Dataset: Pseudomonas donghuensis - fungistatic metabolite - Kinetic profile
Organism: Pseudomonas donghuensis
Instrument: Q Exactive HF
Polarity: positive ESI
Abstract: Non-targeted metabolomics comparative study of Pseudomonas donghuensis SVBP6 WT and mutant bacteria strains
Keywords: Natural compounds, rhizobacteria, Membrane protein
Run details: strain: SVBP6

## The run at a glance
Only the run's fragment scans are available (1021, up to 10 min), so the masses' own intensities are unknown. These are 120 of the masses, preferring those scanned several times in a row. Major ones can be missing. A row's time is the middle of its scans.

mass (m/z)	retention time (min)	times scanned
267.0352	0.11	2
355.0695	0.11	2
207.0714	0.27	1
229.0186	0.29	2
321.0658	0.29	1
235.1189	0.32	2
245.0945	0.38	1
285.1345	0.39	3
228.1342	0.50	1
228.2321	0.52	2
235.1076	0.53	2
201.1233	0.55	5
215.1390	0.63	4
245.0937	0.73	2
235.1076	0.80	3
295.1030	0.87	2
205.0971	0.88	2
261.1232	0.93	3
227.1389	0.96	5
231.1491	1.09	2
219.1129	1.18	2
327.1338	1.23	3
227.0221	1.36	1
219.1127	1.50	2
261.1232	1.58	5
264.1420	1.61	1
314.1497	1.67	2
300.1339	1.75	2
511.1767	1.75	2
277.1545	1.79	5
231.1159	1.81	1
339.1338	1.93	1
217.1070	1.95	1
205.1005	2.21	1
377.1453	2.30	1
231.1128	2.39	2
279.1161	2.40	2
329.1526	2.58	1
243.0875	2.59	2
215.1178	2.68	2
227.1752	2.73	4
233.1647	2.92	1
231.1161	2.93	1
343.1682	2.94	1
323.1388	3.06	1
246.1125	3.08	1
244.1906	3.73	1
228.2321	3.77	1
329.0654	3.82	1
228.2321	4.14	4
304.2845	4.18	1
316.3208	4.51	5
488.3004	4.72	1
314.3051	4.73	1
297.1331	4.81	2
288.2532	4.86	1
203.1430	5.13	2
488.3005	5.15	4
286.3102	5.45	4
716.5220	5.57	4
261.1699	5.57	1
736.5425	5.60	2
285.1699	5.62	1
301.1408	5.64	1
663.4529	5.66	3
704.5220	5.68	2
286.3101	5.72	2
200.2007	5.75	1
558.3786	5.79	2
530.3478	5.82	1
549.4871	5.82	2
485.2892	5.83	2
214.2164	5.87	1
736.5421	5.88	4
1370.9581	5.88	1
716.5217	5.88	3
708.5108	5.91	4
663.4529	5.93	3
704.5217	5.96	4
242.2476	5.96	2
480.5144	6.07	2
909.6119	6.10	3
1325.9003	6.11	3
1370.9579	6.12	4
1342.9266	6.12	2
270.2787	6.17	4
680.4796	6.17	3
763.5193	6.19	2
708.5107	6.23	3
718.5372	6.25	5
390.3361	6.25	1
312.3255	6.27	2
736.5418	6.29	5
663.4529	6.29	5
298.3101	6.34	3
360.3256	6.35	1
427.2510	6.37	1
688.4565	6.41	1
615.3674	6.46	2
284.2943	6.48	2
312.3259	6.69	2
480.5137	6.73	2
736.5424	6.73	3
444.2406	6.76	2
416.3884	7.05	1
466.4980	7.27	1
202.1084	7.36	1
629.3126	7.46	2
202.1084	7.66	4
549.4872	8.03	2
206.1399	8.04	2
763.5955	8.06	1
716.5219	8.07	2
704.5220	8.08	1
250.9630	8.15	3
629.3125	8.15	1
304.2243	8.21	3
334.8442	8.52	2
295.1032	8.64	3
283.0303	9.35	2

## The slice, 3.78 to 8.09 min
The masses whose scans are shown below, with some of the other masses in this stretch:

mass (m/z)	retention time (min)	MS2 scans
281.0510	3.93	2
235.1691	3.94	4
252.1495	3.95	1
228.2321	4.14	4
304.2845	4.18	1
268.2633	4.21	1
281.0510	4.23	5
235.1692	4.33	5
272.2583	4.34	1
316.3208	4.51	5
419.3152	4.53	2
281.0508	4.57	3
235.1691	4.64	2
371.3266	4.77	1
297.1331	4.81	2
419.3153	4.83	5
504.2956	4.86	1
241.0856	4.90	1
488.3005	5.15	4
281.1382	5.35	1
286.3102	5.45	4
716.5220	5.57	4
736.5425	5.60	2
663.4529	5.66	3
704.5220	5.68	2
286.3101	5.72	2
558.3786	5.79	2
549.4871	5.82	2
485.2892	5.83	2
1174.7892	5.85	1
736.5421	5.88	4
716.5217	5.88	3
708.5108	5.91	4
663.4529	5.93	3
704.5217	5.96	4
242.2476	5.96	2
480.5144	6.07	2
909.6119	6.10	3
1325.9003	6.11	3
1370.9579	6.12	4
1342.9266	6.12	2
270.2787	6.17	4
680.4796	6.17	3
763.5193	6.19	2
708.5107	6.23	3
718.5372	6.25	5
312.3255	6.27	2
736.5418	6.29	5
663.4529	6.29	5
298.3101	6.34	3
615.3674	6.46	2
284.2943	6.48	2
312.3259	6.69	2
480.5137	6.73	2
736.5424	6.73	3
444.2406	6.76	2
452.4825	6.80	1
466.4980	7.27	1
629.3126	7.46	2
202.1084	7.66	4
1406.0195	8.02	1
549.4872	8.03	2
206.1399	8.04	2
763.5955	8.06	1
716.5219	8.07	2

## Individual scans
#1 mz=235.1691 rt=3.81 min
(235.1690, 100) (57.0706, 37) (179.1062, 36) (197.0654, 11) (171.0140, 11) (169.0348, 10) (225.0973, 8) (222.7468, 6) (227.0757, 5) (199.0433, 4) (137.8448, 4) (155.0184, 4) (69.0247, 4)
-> Likely formula C15H22O2 ([M+H]+, ion C15H23O2+).
Chance of each structure for C15H22O2 [M+H]+:
  3,5-Ditert-butyl-4-hydroxybenzaldehyde, CC(C)(C)c1cc(C=O)cc(C(C)(C)C)c1O: 0.29
  3,5-Di-tert-butylsalicylaldehyde, CC(C)(C)c1cc(C=O)c(O)c(C(C)(C)C)c1: 0.11
  none of these: 0.60
Assigned peaks:
  m/z 57.0706 C4H9+
  m/z 179.1062 C11H15O2+
  m/z 235.1690 precursor

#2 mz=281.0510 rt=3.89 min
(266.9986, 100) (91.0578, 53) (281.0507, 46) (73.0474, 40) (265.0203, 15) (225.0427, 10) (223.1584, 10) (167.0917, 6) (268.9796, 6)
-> Reads as siloxane background ion.

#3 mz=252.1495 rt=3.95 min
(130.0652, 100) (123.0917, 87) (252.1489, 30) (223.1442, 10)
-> Likely formula C16H17N3 ([M+H]+, ion C16H18N3+). Class: Indoles and derivatives.
Assigned peaks:
  m/z 123.0917 C7H11N2+
  m/z 130.0652 C9H8N+
  m/z 252.1489 precursor

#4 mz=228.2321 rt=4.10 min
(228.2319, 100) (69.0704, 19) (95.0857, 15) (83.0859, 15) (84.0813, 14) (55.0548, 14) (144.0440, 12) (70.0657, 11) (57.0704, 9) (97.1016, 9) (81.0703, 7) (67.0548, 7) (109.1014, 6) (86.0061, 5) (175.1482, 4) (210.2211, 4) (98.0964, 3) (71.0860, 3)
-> Likely formula C14H29NO ([M+H]+, ion C14H30NO+).
Assigned peaks:
  m/z 55.0548 C4H7+
  m/z 57.0704 C4H9+
  m/z 67.0548 C5H7+
  m/z 69.0704 C5H9+
  m/z 70.0657 C4H8N+
  m/z 71.0860 C5H11+
  m/z 81.0703 C6H9+
  m/z 83.0859 C6H11+
  m/z 84.0813 C5H10N+
  m/z 95.0857 C7H11+
  m/z 97.1016 C7H13+
  m/z 98.0964 C6H12N+
  m/z 109.1014 C8H13+
  m/z 210.2211 C14H28N+
  m/z 228.2319 precursor

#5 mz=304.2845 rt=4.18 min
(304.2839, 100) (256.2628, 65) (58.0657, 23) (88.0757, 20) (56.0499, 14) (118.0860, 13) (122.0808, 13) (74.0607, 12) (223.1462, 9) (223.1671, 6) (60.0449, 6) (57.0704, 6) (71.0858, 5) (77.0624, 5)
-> The ion is C17H38NO3+. Class: Organonitrogen compounds.
Assigned peaks:
  m/z 56.0499 C3H6N+
  m/z 57.0704 C4H9+
  m/z 58.0657 C3H8N+
  m/z 60.0449 C2H6NO+
  m/z 71.0858 C5H11+
  m/z 74.0607 C3H8NO+
  m/z 88.0757 C4H10NO+
  m/z 118.0860 C5H12NO2+
  m/z 122.0808 C4H12NO3+
  m/z 304.2839 precursor

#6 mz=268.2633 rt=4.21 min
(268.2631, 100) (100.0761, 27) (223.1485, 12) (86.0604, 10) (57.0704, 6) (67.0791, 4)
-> Likely formula C17H33NO ([M+H]+, ion C17H34NO+).
Assigned peaks:
  m/z 57.0704 C4H9+
  m/z 86.0604 C4H8NO+
  m/z 100.0761 C5H10NO+
  m/z 268.2631 precursor

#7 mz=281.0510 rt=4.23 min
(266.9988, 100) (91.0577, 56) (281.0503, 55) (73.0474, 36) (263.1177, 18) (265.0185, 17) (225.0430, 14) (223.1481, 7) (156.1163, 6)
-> Reads as siloxane background ion.

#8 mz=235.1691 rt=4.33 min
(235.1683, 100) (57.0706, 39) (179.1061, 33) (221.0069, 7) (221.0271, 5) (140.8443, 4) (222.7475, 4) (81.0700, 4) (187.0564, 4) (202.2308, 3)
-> [M+H]+ of C15H22O2, probably 3,5-Ditert-butyl-4-hydroxybenzaldehyde, CC(C)(C)c1cc(C=O)cc(C(C)(C)C)c1O.
Chance of each structure for C15H22O2 [M+H]+:
  3,5-Ditert-butyl-4-hydroxybenzaldehyde, CC(C)(C)c1cc(C=O)cc(C(C)(C)C)c1O: 0.85
  3,5-Di-tert-butylsalicylaldehyde, CC(C)(C)c1cc(C=O)c(O)c(C(C)(C)C)c1: 0.06
  none of these: 0.09
Assigned peaks:
  m/z 57.0706 C4H9+
  m/z 81.0700 C6H9+
  m/z 179.1061 C11H15O2+
  m/z 235.1683 precursor

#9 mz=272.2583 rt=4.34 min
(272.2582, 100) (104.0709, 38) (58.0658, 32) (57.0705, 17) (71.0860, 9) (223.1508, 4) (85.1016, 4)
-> Likely 2-(Dodecyldimethylammonio)acetate, CCCCCCCCCCCC[N+](C)(C)CC(=O)[O-] or a close isomer (C16H33NO2, [M+H]+). Class: Carboxylic acids and derivatives.
Assigned peaks:
  m/z 57.0705 C4H9+
  m/z 58.0658 C3H8N+
  m/z 71.0860 C5H11+
  m/z 85.1016 C6H13+
  m/z 104.0709 C4H10NO2+
  m/z 272.2582 precursor

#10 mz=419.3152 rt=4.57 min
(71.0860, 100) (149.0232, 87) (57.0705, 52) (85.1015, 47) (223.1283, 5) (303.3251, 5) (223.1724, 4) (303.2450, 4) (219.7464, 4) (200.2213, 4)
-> Likely formula C26H42O4 ([M+H]+, ion C26H43O4+). Class: Benzene and substituted derivatives.
Assigned peaks:
  m/z 57.0705 C4H9+
  m/z 71.0860 C5H11+
  m/z 85.1015 C6H13+
  m/z 149.0232 C8H5O3+

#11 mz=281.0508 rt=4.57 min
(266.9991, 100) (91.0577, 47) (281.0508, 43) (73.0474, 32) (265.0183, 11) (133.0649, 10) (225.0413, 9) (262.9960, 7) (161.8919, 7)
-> Reads as siloxane background ion.

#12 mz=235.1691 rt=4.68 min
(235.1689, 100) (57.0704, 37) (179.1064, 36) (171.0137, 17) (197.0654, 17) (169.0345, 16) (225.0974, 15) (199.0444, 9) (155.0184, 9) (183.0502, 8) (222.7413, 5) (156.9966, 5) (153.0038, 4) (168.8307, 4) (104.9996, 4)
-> Tentatively 3,5-Ditert-butyl-4-hydroxybenzaldehyde, CC(C)(C)c1cc(C=O)cc(C(C)(C)C)c1O or a related isomer (C15H22O2, [M+H]+).

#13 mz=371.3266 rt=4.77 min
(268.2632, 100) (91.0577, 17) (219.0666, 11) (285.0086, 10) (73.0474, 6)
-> Formula candidates: C21H43N2O3+ 0.35. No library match.

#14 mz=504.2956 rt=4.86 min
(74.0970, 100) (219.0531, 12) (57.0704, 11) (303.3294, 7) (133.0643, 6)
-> Fragments with one fitting formula: 74.0970 C4H12N+, 57.0704 C4H9+. No confident formula. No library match.

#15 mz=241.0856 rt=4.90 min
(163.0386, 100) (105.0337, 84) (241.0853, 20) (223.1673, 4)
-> Likely formula C15H12O3 ([M+H]+, ion C15H13O3+).
Assigned peaks:
  m/z 105.0337 C7H5O+
  m/z 163.0386 C9H7O3+
  m/z 241.0853 precursor

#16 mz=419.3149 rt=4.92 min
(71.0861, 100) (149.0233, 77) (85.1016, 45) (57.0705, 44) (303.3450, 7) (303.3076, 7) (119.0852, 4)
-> Likely formula C26H42O4 ([M+H]+, ion C26H43O4+). Class: Benzene and substituted derivatives.
Assigned peaks:
  m/z 57.0705 C4H9+
  m/z 71.0861 C5H11+
  m/z 85.1016 C6H13+
  m/z 119.0852 C9H11+
  m/z 149.0233 C8H5O3+

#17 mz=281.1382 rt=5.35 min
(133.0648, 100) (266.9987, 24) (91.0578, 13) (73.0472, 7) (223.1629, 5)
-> Likely formula C15H20O5 ([M+H]+, ion C15H21O5+). Class: Benzene and substituted derivatives.
Assigned peaks:
  m/z 133.0648 C9H9O+

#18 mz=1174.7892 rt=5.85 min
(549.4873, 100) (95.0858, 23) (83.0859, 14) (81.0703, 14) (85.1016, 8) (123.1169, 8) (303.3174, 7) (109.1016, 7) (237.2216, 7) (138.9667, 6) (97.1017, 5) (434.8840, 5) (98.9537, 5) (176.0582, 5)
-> Fragments with one fitting formula: 123.1169 C9H15+, 109.1016 C8H13+, 97.1017 C7H13+, 95.0858 C7H11+, 85.1016 C6H13+, 83.0859 C6H11+, 81.0703 C6H9+. No confident formula. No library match.

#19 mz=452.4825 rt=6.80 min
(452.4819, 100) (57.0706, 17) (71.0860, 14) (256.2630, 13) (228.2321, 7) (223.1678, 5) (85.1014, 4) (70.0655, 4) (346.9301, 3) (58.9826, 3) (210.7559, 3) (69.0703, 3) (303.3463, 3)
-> Likely formula C30H61NO ([M+H]+, ion C30H62NO+).
Chance of each structure for C30H61NO [M+H]+:
  N,N-di(tetradecyl)acetamide, CCCCCCCCCCCCCCN(CCCCCCCCCCCCCC)C(C)=O: 0.07
  N-pentadecyl-N-tetradecylformamide, CCCCCCCCCCCCCCCN(C=O)CCCCCCCCCCCCCC: 0.04
  N-tetradecylhexadecanamide, CCCCCCCCCCCCCCCC(=O)NCCCCCCCCCCCCCC: 0.04
  none of these: 0.85
Assigned peaks:
  m/z 57.0706 C4H9+
  m/z 69.0703 C5H9+
  m/z 70.0655 C4H8N+
  m/z 71.0860 C5H11+
  m/z 85.1014 C6H13+
  m/z 228.2321 C14H30NO+
  m/z 256.2630 C16H34NO+
  m/z 452.4819 precursor

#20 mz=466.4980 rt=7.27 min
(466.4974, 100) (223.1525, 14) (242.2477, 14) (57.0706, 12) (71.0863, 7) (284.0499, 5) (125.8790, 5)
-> Best ion formula, uncertain: C31H64NO+.
Assigned peaks:
  m/z 57.0706 C4H9+
  m/z 71.0863 C5H11+
  m/z 242.2477 C15H32NO+
  m/z 466.4974 precursor

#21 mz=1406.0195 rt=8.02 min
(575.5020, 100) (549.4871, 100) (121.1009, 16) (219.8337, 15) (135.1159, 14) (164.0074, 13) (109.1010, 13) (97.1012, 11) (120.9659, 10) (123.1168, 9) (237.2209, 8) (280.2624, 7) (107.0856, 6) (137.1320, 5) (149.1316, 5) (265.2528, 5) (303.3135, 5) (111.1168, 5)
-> Fragments with one fitting formula: 123.1168 C9H15+, 121.1009 C9H13+, 109.1010 C8H13+, 107.0856 C8H11+, 97.1012 C7H13+. No confident formula. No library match.

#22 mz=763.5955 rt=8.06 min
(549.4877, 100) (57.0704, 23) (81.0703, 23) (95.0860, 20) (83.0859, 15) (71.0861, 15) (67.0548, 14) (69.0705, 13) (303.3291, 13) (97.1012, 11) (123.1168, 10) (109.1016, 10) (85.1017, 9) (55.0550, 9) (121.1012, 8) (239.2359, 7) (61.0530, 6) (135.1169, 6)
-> A weak lead: PE 36:1, C41H80NO8P, [M+NH4]+.
Assigned peaks:
  m/z 55.0550 C4H7+
  m/z 57.0704 C4H9+
  m/z 67.0548 C5H7+
  m/z 69.0705 C5H9+
  m/z 71.0861 C5H11+
  m/z 81.0703 C6H9+
  m/z 83.0859 C6H11+
  m/z 85.1017 C6H13+
  m/z 95.0860 C7H11+
  m/z 97.1012 C7H13+
  m/z 109.1016 C8H13+
  m/z 121.1012 C9H13+
  m/z 123.1168 C9H15+
  m/z 135.1169 C10H15+
  m/z 549.4877 C35H65O4+

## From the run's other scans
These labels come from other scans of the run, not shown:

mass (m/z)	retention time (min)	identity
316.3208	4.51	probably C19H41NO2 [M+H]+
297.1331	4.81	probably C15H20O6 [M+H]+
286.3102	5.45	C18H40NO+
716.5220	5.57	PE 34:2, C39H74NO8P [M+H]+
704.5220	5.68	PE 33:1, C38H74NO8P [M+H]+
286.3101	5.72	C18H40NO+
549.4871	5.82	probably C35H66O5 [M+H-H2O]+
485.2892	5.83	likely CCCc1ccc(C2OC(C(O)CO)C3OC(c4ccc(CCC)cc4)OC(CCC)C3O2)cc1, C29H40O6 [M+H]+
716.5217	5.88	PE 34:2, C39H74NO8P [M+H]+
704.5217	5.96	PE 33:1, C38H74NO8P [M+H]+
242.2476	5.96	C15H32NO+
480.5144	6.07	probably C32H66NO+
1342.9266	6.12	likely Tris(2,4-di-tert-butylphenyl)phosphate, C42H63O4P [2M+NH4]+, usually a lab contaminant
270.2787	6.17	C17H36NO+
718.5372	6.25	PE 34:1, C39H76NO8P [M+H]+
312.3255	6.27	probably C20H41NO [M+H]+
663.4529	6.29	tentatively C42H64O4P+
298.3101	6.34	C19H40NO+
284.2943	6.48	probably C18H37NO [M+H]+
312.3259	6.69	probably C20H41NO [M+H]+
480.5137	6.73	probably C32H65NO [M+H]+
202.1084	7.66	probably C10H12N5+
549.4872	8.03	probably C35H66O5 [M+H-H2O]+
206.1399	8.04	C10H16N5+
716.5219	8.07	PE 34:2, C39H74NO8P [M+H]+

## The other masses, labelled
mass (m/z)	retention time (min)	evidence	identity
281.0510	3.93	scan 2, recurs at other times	probably a siloxane background ion (perhaps background, or a peak's tail)
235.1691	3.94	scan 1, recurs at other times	probably C15H22O2 [M+H]+ (perhaps background, or a peak's tail)
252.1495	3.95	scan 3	probably C16H17N3 [M+H]+
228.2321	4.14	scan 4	probably C14H29NO [M+H]+
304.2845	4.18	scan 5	C17H38NO3+
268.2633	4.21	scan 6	probably C17H33NO [M+H]+
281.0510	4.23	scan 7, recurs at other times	probably a siloxane background ion (perhaps background, or a peak's tail)
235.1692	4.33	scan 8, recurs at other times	likely 3,5-Ditert-butyl-4-hydroxybenzaldehyde, C15H22O2 [M+H]+, usually a lab contaminant (perhaps background, or a peak's tail)
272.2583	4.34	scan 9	likely 2-(Dodecyldimethylammonio)acetate or an isomer, C16H33NO2 [M+H]+, usually a lab contaminant
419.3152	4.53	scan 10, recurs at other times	probably C26H42O4 [M+H]+ (perhaps background, or a peak's tail)
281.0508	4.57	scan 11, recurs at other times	probably a siloxane background ion (perhaps background, or a peak's tail)
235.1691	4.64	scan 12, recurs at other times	tentatively 3,5-Ditert-butyl-4-hydroxybenzaldehyde or an isomer, C15H22O2 [M+H]+, usually a lab contaminant (perhaps background, or a peak's tail)
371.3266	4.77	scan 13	no label
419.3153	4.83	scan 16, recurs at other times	probably C26H42O4 [M+H]+ (perhaps background, or a peak's tail)
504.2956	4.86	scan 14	no label
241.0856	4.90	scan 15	probably C15H12O3 [M+H]+
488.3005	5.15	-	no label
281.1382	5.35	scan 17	probably C15H20O5 [M+H]+
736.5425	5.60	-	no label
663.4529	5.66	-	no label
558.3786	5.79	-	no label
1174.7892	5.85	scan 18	no label
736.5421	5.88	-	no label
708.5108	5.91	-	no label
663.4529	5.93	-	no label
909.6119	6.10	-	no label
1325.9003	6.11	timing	probably [2M+H]+ of the molecule that gives 1342.9266 (likely Tris(2,4-di-tert-butylphenyl)phosphate), usually a lab contaminant
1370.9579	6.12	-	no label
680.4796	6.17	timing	probably [M+NH4]+ of the molecule that gives 1342.9266 (likely Tris(2,4-di-tert-butylphenyl)phosphate), usually a lab contaminant
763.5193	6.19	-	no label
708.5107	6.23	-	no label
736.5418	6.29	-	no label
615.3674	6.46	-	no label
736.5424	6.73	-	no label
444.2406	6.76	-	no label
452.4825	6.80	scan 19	probably C30H61NO [M+H]+
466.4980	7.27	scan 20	tentatively C31H64NO+
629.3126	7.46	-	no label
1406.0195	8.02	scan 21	no label
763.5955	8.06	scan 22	tentatively PE 36:1, C41H80NO8P [M+NH4]+

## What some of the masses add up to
- At 6.12 min, 3 masses probably come from one molecule, likely Tris(2,4-di-tert-butylphenyl)phosphate (C42H63O4P), usually a lab contaminant: 1342.9266 [2M+NH4]+, 680.4796 [M+NH4]+ and 1325.9003 [2M+H]+.